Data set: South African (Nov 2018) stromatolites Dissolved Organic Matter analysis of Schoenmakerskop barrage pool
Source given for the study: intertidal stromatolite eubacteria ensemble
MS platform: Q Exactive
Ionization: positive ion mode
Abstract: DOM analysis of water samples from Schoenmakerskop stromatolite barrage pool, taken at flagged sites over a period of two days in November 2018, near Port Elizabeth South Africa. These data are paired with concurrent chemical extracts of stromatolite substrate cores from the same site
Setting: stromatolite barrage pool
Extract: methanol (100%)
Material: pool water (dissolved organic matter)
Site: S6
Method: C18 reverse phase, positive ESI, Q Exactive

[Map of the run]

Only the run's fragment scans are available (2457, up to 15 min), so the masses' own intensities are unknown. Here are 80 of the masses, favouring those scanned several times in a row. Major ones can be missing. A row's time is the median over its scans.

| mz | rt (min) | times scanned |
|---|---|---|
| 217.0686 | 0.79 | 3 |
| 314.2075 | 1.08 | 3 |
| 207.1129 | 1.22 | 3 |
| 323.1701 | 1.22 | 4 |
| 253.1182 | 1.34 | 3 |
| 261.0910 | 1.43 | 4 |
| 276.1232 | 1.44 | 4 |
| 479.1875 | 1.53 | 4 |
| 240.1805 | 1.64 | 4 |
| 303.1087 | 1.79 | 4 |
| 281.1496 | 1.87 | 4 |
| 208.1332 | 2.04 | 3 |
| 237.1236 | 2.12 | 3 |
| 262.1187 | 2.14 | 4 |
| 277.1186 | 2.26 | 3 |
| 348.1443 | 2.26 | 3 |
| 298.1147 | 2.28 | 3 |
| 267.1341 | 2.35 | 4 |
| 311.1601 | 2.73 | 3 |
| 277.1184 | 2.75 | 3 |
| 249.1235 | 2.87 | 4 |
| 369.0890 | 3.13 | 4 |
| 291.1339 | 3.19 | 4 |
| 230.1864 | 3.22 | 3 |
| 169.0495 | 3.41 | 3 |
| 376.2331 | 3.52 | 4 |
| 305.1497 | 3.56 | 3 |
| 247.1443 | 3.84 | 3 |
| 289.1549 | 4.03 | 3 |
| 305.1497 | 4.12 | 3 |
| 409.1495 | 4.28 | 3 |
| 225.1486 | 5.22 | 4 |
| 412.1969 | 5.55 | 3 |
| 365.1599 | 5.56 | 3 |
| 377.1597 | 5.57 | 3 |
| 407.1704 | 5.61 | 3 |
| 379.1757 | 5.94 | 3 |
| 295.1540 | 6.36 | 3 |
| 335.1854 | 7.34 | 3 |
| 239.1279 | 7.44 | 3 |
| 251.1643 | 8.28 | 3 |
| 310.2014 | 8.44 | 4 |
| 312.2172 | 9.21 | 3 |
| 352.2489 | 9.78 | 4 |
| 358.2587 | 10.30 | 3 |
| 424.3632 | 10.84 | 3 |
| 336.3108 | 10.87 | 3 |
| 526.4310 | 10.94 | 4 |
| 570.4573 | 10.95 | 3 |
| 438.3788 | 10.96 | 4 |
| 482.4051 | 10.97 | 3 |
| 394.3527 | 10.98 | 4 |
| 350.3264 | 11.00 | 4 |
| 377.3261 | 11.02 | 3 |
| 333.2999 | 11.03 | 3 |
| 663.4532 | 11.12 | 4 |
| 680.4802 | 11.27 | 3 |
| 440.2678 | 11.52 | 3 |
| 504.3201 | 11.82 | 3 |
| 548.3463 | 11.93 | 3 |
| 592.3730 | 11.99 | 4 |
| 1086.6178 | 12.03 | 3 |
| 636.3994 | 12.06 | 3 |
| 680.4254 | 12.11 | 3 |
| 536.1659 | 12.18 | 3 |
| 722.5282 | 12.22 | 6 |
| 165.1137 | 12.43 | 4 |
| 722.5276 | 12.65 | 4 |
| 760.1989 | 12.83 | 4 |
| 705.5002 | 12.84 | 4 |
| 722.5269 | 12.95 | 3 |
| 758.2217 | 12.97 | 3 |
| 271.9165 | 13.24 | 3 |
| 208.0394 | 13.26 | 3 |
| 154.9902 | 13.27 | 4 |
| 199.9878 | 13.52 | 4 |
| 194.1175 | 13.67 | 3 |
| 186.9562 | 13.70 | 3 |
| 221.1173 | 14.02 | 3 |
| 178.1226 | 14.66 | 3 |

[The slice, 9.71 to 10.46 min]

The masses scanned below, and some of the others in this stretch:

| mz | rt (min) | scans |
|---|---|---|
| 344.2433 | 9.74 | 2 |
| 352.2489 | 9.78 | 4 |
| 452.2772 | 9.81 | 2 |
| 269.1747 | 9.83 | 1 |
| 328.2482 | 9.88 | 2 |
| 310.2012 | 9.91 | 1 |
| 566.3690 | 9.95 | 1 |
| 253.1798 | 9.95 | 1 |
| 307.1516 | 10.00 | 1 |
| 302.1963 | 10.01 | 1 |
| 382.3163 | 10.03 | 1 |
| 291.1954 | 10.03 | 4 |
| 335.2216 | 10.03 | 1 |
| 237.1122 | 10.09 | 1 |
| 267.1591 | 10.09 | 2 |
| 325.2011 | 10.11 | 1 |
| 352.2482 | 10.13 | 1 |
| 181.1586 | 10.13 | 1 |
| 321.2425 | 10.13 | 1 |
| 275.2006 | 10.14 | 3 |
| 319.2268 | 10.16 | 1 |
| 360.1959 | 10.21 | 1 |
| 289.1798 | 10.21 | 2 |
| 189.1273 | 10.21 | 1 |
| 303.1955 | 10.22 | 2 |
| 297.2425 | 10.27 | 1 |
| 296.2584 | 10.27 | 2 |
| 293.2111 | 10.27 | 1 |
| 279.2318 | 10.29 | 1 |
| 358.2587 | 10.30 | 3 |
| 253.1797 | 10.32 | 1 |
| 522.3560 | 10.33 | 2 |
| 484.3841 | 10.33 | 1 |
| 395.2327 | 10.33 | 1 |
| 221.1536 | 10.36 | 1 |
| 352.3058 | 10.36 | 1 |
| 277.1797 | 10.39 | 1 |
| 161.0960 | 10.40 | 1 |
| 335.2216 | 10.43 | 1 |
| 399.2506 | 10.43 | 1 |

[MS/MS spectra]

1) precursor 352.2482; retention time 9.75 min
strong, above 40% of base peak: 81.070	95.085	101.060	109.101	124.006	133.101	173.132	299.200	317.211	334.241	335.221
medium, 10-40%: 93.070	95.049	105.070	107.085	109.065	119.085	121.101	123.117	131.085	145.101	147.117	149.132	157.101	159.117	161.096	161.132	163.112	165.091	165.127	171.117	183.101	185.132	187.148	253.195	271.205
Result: Likely formula C20H30O4 ([M+NH4]+, ion C20H34NO4+). A better scan would help confirm this. Estimated probability 0.92.
Assigned peaks: m/z 335.221 C20H31O4+ loss of NH3; m/z 317.211 C20H29O3+ loss of H2O + NH3; m/z 299.200 C20H27O2+ loss of 2 H2O + NH3; m/z 271.205 C19H27O+; m/z 253.195 C19H25+; m/z 187.148 C14H19+; m/z 185.132 C14H17+; m/z 183.101 C10H15O3+; m/z 173.132 C13H17+; m/z 171.117 C13H15+; m/z 165.127 C11H17O+; m/z 165.091 C10H13O2+; m/z 163.112 C11H15O+; m/z 161.132 C12H17+; m/z 161.096 C11H13O+; m/z 159.117 C12H15+; m/z 157.101 C12H13+; m/z 149.132 C11H17+; m/z 147.117 C11H15+; m/z 145.101 C11H13+; m/z 133.101 C10H13+; m/z 131.085 C10H11+; m/z 123.117 C9H15+; m/z 119.085 C9H11+; m/z 109.101 C8H13+; m/z 109.065 C7H9O+; m/z 107.085 C8H11+; m/z 105.070 C8H9+; m/z 101.060 C5H9O2+; m/z 95.085 C7H11+; m/z 95.049 C6H7O+; m/z 93.070 C7H9+; m/z 81.070 C6H9+

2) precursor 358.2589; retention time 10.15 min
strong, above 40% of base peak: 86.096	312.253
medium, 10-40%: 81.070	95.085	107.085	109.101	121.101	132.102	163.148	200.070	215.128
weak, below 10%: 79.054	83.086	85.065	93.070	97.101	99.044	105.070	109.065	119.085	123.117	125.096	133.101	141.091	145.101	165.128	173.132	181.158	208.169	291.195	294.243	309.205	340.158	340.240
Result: Likely formula C19H35NO5 ([M+H]+, ion C19H36NO5+). Estimated probability 0.95.
Assigned peaks: m/z 312.253 C18H34NO3+ loss of CH2O2; m/z 309.205 C18H29O4+; m/z 294.243 C18H32NO2+ loss of CH2O2 + H2O; m/z 291.195 C18H27O3+; m/z 215.128 C11H19O4+; m/z 208.169 C13H22NO+; m/z 181.158 C12H21O+; m/z 173.132 C13H17+; m/z 165.128 C11H17O+; m/z 163.148 C12H19+; m/z 145.101 C11H13+; m/z 141.091 C8H13O2+; m/z 133.101 C10H13+; m/z 132.102 C6H14NO2+; m/z 125.096 C8H13O+; m/z 123.117 C9H15+; m/z 119.085 C9H11+; m/z 109.101 C8H13+; m/z 109.065 C7H9O+; m/z 107.085 C8H11+; m/z 105.070 C8H9+; m/z 99.044 C5H7O2+; m/z 97.101 C7H13+; m/z 95.085 C7H11+; m/z 93.070 C7H9+; m/z 86.096 C5H12N+; m/z 85.065 C5H9O+; m/z 83.086 C6H11+; m/z 81.070 C6H9+; m/z 79.054 C6H7+

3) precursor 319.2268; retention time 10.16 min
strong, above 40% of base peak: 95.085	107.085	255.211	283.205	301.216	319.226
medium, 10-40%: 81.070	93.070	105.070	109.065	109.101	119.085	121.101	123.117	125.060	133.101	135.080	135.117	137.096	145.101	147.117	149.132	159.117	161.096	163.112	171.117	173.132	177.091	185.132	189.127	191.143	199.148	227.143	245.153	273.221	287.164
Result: The ion is C20H31O3+. Estimated probability 1.00.
Assigned peaks: m/z 319.226 precursor; m/z 301.216 C20H29O2+ loss of H2O; m/z 283.205 C20H27O+ loss of 2 H2O; m/z 273.221 C19H29O+ loss of CH2O2; m/z 255.211 C19H27+ loss of CH2O2 + H2O; m/z 245.153 C16H21O2+ loss of C4H10O; m/z 199.148 C15H19+; m/z 191.143 C13H19O+; m/z 189.127 C13H17O+; m/z 185.132 C14H17+; m/z 177.091 C11H13O2+; m/z 173.132 C13H17+; m/z 171.117 C13H15+; m/z 163.112 C11H15O+; m/z 161.096 C11H13O+; m/z 159.117 C12H15+; m/z 149.132 C11H17+; m/z 147.117 C11H15+; m/z 145.101 C11H13+; m/z 137.096 C9H13O+; m/z 135.117 C10H15+; m/z 133.101 C10H13+; m/z 125.060 C7H9O2+; m/z 123.117 C9H15+; m/z 119.085 C9H11+; m/z 109.101 C8H13+; m/z 109.065 C7H9O+; m/z 107.085 C8H11+; m/z 105.070 C8H9+; m/z 95.085 C7H11+; m/z 93.070 C7H9+; m/z 81.070 C6H9+

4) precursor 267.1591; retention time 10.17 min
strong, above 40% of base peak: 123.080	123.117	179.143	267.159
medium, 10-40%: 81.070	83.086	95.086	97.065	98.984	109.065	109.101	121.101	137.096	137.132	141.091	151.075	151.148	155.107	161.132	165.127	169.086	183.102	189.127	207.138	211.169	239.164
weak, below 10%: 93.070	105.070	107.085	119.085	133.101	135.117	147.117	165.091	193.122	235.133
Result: The ion is C15H23O4+. Estimated probability 1.00.
Assigned peaks: m/z 267.159 precursor; m/z 239.164 C14H23O3+ loss of CO; m/z 235.133 C14H19O3+ loss of CH4O; m/z 211.169 C13H23O2+ loss of C2O2; m/z 207.138 C13H19O2+ loss of C2H4O2; m/z 193.122 C12H17O2+ loss of C3H6O2; m/z 189.127 C13H17O+ loss of C2H6O3; m/z 183.102 C10H15O3+ loss of C5H8O; m/z 179.143 C12H19O+ loss of C3H4O3; m/z 169.086 C9H13O3+ loss of C6H10O; m/z 165.127 C11H17O+; m/z 165.091 C10H13O2+; m/z 161.132 C12H17+; m/z 155.107 C9H15O2+; m/z 151.148 C11H19+; m/z 151.075 C9H11O2+; m/z 147.117 C11H15+; m/z 141.091 C8H13O2+; m/z 137.132 C10H17+; m/z 137.096 C9H13O+; m/z 135.117 C10H15+; m/z 133.101 C10H13+; m/z 123.117 C9H15+; m/z 119.085 C9H11+; m/z 109.101 C8H13+; m/z 109.065 C7H9O+; m/z 107.085 C8H11+; m/z 105.070 C8H9+; m/z 97.065 C6H9O+; m/z 95.086 C7H11+; m/z 93.070 C7H9+; m/z 83.086 C6H11+; m/z 81.070 C6H9+

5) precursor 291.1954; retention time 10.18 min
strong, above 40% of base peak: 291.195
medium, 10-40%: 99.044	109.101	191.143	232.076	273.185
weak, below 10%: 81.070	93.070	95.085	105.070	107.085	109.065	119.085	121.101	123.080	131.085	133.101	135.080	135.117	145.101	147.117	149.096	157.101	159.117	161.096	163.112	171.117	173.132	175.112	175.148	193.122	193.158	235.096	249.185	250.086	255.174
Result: The ion is C18H27O3+. Estimated probability 1.00.
Assigned peaks: m/z 291.195 precursor; m/z 273.185 C18H25O2+ loss of H2O; m/z 255.174 C18H23O+ loss of 2 H2O; m/z 249.185 C16H25O2+ loss of C2H2O; m/z 193.158 C13H21O+ loss of C5H6O2; m/z 193.122 C12H17O2+ loss of C6H10O; m/z 191.143 C13H19O+; m/z 175.148 C13H19+; m/z 175.112 C12H15O+; m/z 173.132 C13H17+; m/z 171.117 C13H15+; m/z 163.112 C11H15O+; m/z 161.096 C11H13O+; m/z 159.117 C12H15+; m/z 157.101 C12H13+; m/z 149.096 C10H13O+; m/z 147.117 C11H15+; m/z 145.101 C11H13+; m/z 135.117 C10H15+; m/z 133.101 C10H13+; m/z 131.085 C10H11+; m/z 119.085 C9H11+; m/z 109.101 C8H13+; m/z 109.065 C7H9O+; m/z 107.085 C8H11+; m/z 105.070 C8H9+; m/z 99.044 C5H7O2+; m/z 95.085 C7H11+; m/z 93.070 C7H9+; m/z 81.070 C6H9+

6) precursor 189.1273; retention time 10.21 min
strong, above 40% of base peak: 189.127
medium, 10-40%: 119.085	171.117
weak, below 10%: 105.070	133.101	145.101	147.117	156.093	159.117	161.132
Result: The ion is C13H17O+. Estimated probability 1.00.
Assigned peaks: m/z 189.127 precursor; m/z 171.117 C13H15+ loss of H2O; m/z 161.132 C12H17+ loss of CO; m/z 159.117 C12H15+ loss of CH2O; m/z 156.093 C12H12+•; m/z 147.117 C11H15+ loss of C2H2O; m/z 145.101 C11H13+ loss of C2H4O; m/z 133.101 C10H13+ loss of C3H4O; m/z 119.085 C9H11+ loss of C4H6O; m/z 105.070 C8H9+ loss of C5H8O

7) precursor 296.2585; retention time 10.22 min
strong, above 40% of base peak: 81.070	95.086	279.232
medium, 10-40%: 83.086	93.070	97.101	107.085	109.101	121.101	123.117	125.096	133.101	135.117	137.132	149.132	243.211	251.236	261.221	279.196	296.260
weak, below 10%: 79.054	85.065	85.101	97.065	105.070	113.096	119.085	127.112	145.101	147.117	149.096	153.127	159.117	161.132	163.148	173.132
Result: The ion is C18H34NO2+. Estimated probability 1.00.
Assigned peaks: m/z 296.260 precursor; m/z 279.232 C18H31O2+ loss of NH3; m/z 261.221 C18H29O+ loss of H2O + NH3; m/z 251.236 C17H31O+ loss of CH3NO; m/z 243.211 C18H27+ loss of 2 H2O + NH3; m/z 163.148 C12H19+; m/z 161.132 C12H17+; m/z 159.117 C12H15+; m/z 153.127 C10H17O+; m/z 149.132 C11H17+; m/z 149.096 C10H13O+; m/z 147.117 C11H15+; m/z 145.101 C11H13+; m/z 137.132 C10H17+; m/z 135.117 C10H15+; m/z 133.101 C10H13+; m/z 127.112 C8H15O+; m/z 125.096 C8H13O+; m/z 123.117 C9H15+; m/z 119.085 C9H11+; m/z 113.096 C7H13O+; m/z 109.101 C8H13+; m/z 107.085 C8H11+; m/z 105.070 C8H9+; m/z 97.101 C7H13+; m/z 97.065 C6H9O+; m/z 95.086 C7H11+; m/z 93.070 C7H9+; m/z 85.101 C6H13+; m/z 85.065 C5H9O+; m/z 83.086 C6H11+; m/z 81.070 C6H9+; m/z 79.054 C6H7+

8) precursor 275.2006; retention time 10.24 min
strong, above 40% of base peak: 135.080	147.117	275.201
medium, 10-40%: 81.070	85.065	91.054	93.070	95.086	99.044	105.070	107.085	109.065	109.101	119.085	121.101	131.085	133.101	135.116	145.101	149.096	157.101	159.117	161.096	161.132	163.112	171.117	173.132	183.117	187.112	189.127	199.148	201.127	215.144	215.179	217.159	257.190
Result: The ion is C18H27O2+. Estimated probability 1.00. Class: Fatty Acyls.
Assigned peaks: m/z 275.201 precursor; m/z 257.190 C18H25O+ loss of H2O; m/z 217.159 C15H21O+ loss of C3H6O; m/z 215.179 C16H23+ loss of C2H4O2; m/z 215.144 C15H19O+ loss of C3H8O; m/z 201.127 C14H17O+ loss of C4H10O; m/z 199.148 C15H19+ loss of C3H8O2; m/z 189.127 C13H17O+ loss of C5H10O; m/z 187.112 C13H15O+ loss of C5H12O; m/z 173.132 C13H17+; m/z 171.117 C13H15+; m/z 163.112 C11H15O+; m/z 161.132 C12H17+; m/z 161.096 C11H13O+; m/z 159.117 C12H15+; m/z 157.101 C12H13+; m/z 149.096 C10H13O+; m/z 147.117 C11H15+; m/z 145.101 C11H13+; m/z 135.116 C10H15+; m/z 133.101 C10H13+; m/z 131.085 C10H11+; m/z 119.085 C9H11+; m/z 109.101 C8H13+; m/z 109.065 C7H9O+; m/z 107.085 C8H11+; m/z 105.070 C8H9+; m/z 99.044 C5H7O2+; m/z 95.086 C7H11+; m/z 93.070 C7H9+; m/z 91.054 C7H7+; m/z 85.065 C5H9O+; m/z 81.070 C6H9+

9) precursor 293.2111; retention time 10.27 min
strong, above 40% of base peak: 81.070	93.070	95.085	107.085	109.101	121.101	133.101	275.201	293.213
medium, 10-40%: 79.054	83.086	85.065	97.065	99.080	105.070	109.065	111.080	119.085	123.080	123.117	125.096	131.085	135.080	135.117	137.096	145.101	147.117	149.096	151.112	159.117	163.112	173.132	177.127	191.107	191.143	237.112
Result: The ion is C18H29O3+. Estimated probability 1.00. Class: Fatty Acyls.
Assigned peaks: m/z 293.213 precursor; m/z 275.201 C18H27O2+ loss of H2O; m/z 191.143 C13H19O+; m/z 191.107 C12H15O2+; m/z 177.127 C12H17O+; m/z 173.132 C13H17+; m/z 163.112 C11H15O+; m/z 159.117 C12H15+; m/z 151.112 C10H15O+; m/z 149.096 C10H13O+; m/z 147.117 C11H15+; m/z 145.101 C11H13+; m/z 137.096 C9H13O+; m/z 135.117 C10H15+; m/z 133.101 C10H13+; m/z 131.085 C10H11+; m/z 125.096 C8H13O+; m/z 123.117 C9H15+; m/z 119.085 C9H11+; m/z 111.080 C7H11O+; m/z 109.101 C8H13+; m/z 109.065 C7H9O+; m/z 107.085 C8H11+; m/z 105.070 C8H9+; m/z 99.080 C6H11O+; m/z 97.065 C6H9O+; m/z 95.085 C7H11+; m/z 93.070 C7H9+; m/z 85.065 C5H9O+; m/z 83.086 C6H11+; m/z 81.070 C6H9+; m/z 79.054 C6H7+

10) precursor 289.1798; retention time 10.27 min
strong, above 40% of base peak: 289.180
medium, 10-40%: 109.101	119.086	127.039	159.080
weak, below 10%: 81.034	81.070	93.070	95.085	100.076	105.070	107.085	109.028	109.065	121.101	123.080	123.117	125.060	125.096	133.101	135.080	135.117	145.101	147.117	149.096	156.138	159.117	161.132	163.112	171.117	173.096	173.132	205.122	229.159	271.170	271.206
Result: The ion is C18H25O3+. Estimated probability 0.99.
Assigned peaks: m/z 289.180 precursor; m/z 271.170 C18H23O2+ loss of H2O; m/z 229.159 C16H21O+ loss of C2H4O2; m/z 205.122 C13H17O2+ loss of C5H8O; m/z 173.132 C13H17+; m/z 173.096 C12H13O+; m/z 171.117 C13H15+; m/z 163.112 C11H15O+; m/z 161.132 C12H17+; m/z 159.117 C12H15+; m/z 159.080 C11H11O+; m/z 149.096 C10H13O+; m/z 147.117 C11H15+; m/z 145.101 C11H13+; m/z 135.117 C10H15+; m/z 133.101 C10H13+; m/z 127.039 C6H7O3+; m/z 125.096 C8H13O+; m/z 125.060 C7H9O2+; m/z 123.117 C9H15+; m/z 119.086 C9H11+; m/z 109.101 C8H13+; m/z 109.065 C7H9O+; m/z 109.028 C6H5O2+; m/z 107.085 C8H11+; m/z 105.070 C8H9+; m/z 95.085 C7H11+; m/z 93.070 C7H9+; m/z 81.070 C6H9+; m/z 81.034 C5H5O+

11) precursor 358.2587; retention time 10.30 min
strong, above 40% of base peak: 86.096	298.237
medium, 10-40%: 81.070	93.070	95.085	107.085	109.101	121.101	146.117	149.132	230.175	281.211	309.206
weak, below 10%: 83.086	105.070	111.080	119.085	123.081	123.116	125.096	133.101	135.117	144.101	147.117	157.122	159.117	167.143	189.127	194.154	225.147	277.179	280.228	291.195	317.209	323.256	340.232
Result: The ion is C19H36NO5+. Estimated probability 0.95. Class: Carboxylic acids and derivatives.
Assigned peaks: m/z 309.206 C18H29O4+; m/z 298.237 C17H32NO3+ loss of C2H4O2; m/z 291.195 C18H27O3+; m/z 281.211 C17H29O3+ loss of C2H7NO2; m/z 277.179 C17H25O3+; m/z 230.175 C12H24NO3+; m/z 194.154 C12H20NO+; m/z 189.127 C13H17O+; m/z 167.143 C11H19O+; m/z 159.117 C12H15+; m/z 157.122 C9H17O2+; m/z 149.132 C11H17+; m/z 147.117 C11H15+; m/z 146.117 C7H16NO2+; m/z 144.101 C7H14NO2+; m/z 135.117 C10H15+; m/z 133.101 C10H13+; m/z 125.096 C8H13O+; m/z 123.116 C9H15+; m/z 119.085 C9H11+; m/z 111.080 C7H11O+; m/z 109.101 C8H13+; m/z 107.085 C8H11+; m/z 105.070 C8H9+; m/z 95.085 C7H11+; m/z 93.070 C7H9+; m/z 86.096 C5H12N+; m/z 83.086 C6H11+; m/z 81.070 C6H9+

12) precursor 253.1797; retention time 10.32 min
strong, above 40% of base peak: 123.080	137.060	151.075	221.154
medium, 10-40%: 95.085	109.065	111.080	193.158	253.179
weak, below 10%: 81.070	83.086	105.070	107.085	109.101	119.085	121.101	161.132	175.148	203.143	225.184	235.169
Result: The ion is C15H25O3+. Estimated probability 1.00.
Assigned peaks: m/z 253.179 precursor; m/z 235.169 C15H23O2+ loss of H2O; m/z 225.184 C14H25O2+ loss of CO; m/z 221.154 C14H21O2+ loss of CH4O; m/z 203.143 C14H19O+; m/z 193.158 C13H21O+ loss of C2H4O2; m/z 175.148 C13H19+ loss of C2H6O3; m/z 161.132 C12H17+ loss of C3H8O3; m/z 151.075 C9H11O2+; m/z 137.060 C8H9O2+; m/z 119.085 C9H11+; m/z 111.080 C7H11O+; m/z 109.101 C8H13+; m/z 109.065 C7H9O+; m/z 107.085 C8H11+; m/z 105.070 C8H9+; m/z 95.085 C7H11+; m/z 83.086 C6H11+; m/z 81.070 C6H9+

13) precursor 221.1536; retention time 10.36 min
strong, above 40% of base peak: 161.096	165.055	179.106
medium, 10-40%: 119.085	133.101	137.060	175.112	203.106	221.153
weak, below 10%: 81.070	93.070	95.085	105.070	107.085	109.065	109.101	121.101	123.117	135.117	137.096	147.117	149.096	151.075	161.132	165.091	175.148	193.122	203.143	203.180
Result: The ion is C14H21O2+. Estimated probability 1.00.
Assigned peaks: m/z 221.153 precursor; m/z 203.143 C14H19O+ loss of H2O; m/z 193.122 C12H17O2+ loss of C2H4; m/z 179.106 C11H15O2+ loss of C3H6; m/z 175.148 C13H19+ loss of CH2O2; m/z 175.112 C12H15O+ loss of C2H6O; m/z 165.091 C10H13O2+ loss of C4H8; m/z 161.132 C12H17+ loss of C2H4O2; m/z 161.096 C11H13O+ loss of C3H8O; m/z 151.075 C9H11O2+ loss of C5H10; m/z 149.096 C10H13O+ loss of C4H8O; m/z 147.117 C11H15+ loss of C3H6O2; m/z 137.096 C9H13O+ loss of C5H8O; m/z 137.060 C8H9O2+ loss of C6H12; m/z 135.117 C10H15+ loss of C4H6O2; m/z 133.101 C10H13+ loss of C4H8O2; m/z 123.117 C9H15+ loss of C5H6O2; m/z 119.085 C9H11+; m/z 109.101 C8H13+; m/z 109.065 C7H9O+; m/z 107.085 C8H11+; m/z 105.070 C8H9+; m/z 95.085 C7H11+; m/z 93.070 C7H9+; m/z 81.070 C6H9+

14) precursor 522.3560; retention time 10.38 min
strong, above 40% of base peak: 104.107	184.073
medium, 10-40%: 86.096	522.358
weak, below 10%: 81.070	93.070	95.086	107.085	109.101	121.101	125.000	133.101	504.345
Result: lysophosphatidylcholine; LPC 18:1; C26H52NO7P; [M+H]+.
Assigned peaks: m/z 522.358 precursor; m/z 504.345 C26H51NO6P+ loss of H2O; m/z 184.073 C5H15NO4P+; m/z 133.101 C10H13+; m/z 125.000 C2H6O4P+; m/z 109.101 C8H13+; m/z 107.085 C8H11+; m/z 104.107 C5H14NO+; m/z 95.086 C7H11+; m/z 93.070 C7H9+; m/z 86.096 C5H12N+; m/z 81.070 C6H9+

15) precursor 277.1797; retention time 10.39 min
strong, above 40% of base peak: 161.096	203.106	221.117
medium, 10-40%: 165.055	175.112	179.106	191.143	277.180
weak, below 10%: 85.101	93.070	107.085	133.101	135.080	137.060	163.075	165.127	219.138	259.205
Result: The ion is C17H25O3+. Estimated probability 1.00.
Assigned peaks: m/z 277.180 precursor; m/z 221.117 C13H17O3+ loss of C4H8; m/z 219.138 C14H19O2+ loss of C3H6O; m/z 203.106 C13H15O2+ loss of C4H10O; m/z 191.143 C13H19O+ loss of C4H6O2; m/z 179.106 C11H15O2+ loss of C6H10O; m/z 175.112 C12H15O+; m/z 165.127 C11H17O+; m/z 165.055 C9H9O3+; m/z 163.075 C10H11O2+; m/z 161.096 C11H13O+; m/z 137.060 C8H9O2+; m/z 133.101 C10H13+; m/z 107.085 C8H11+; m/z 93.070 C7H9+; m/z 85.101 C6H13+

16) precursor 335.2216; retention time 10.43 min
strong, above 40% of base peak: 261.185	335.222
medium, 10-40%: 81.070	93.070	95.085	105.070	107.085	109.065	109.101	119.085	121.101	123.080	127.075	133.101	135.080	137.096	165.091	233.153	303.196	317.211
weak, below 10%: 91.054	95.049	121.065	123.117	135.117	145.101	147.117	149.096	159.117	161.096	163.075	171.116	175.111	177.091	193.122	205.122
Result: The ion is C20H31O4+. Estimated probability 1.00.
Assigned peaks: m/z 335.222 precursor; m/z 317.211 C20H29O3+ loss of H2O; m/z 303.196 C19H27O3+ loss of CH4O; m/z 261.185 C17H25O2+ loss of C3H6O2; m/z 233.153 C15H21O2+; m/z 205.122 C13H17O2+; m/z 193.122 C12H17O2+; m/z 177.091 C11H13O2+; m/z 175.111 C12H15O+; m/z 171.116 C13H15+; m/z 165.091 C10H13O2+; m/z 163.075 C10H11O2+; m/z 161.096 C11H13O+; m/z 159.117 C12H15+; m/z 149.096 C10H13O+; m/z 147.117 C11H15+; m/z 145.101 C11H13+; m/z 137.096 C9H13O+; m/z 135.117 C10H15+; m/z 133.101 C10H13+; m/z 127.075 C7H11O2+; m/z 123.117 C9H15+; m/z 121.065 C8H9O+; m/z 119.085 C9H11+; m/z 109.101 C8H13+; m/z 109.065 C7H9O+; m/z 107.085 C8H11+; m/z 105.070 C8H9+; m/z 95.085 C7H11+; m/z 95.049 C6H7O+; m/z 93.070 C7H9+; m/z 91.054 C7H7+; m/z 81.070 C6H9+

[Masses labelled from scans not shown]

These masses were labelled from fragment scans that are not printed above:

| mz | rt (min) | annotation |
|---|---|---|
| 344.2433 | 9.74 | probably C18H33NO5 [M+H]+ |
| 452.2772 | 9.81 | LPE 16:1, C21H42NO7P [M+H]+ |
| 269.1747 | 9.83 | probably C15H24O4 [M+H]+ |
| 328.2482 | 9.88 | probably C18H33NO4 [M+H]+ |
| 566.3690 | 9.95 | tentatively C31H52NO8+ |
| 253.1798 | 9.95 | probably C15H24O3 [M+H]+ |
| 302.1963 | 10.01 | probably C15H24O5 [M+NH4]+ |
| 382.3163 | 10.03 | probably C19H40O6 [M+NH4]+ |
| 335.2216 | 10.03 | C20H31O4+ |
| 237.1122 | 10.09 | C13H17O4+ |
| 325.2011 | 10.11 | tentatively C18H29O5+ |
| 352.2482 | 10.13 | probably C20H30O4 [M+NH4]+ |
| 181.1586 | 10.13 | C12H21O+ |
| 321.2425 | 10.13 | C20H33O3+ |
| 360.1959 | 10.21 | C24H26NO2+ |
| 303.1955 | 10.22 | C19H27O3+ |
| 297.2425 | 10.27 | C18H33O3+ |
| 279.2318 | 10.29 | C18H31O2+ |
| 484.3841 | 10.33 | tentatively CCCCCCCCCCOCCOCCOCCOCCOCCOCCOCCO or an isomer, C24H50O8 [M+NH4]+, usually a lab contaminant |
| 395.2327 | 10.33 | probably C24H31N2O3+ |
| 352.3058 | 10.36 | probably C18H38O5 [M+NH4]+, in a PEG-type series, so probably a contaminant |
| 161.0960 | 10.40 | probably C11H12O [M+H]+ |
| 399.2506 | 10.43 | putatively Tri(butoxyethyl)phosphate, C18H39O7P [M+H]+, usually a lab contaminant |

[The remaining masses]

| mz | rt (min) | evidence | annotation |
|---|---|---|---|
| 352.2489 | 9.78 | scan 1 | probably C20H30O4 [M+NH4]+ |
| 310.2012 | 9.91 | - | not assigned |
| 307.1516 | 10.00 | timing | probably [M+Na]+ of the molecule that gives 302.1963 (C15H24O5) |
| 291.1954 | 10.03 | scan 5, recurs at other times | C18H27O3+ (perhaps background, or a peak's tail) |
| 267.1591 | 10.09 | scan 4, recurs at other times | C15H23O4+ (perhaps background, or a peak's tail) |
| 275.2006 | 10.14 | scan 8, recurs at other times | C18H27O2+ (perhaps background, or a peak's tail) |
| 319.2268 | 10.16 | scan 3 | C20H31O3+ |
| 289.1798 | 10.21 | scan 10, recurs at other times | C18H25O3+ (perhaps background, or a peak's tail) |
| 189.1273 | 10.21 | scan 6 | C13H17O+ |
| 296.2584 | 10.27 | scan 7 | C18H34NO2+ |
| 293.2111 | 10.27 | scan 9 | C18H29O3+ |
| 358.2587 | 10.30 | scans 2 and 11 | probably C19H35NO5 [M+H]+ |
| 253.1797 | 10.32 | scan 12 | C15H25O3+ |
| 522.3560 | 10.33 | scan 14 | LPC 18:1, C26H52NO7P [M+H]+ |
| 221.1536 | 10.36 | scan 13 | C14H21O2+ |
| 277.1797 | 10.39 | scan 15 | C17H25O3+ |
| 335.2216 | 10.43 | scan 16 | C20H31O4+ |

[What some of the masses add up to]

- At 10.01 min, 2 masses probably come from one molecule, C15H24O5: 302.1963 [M+NH4]+ and 307.1516 [M+Na]+.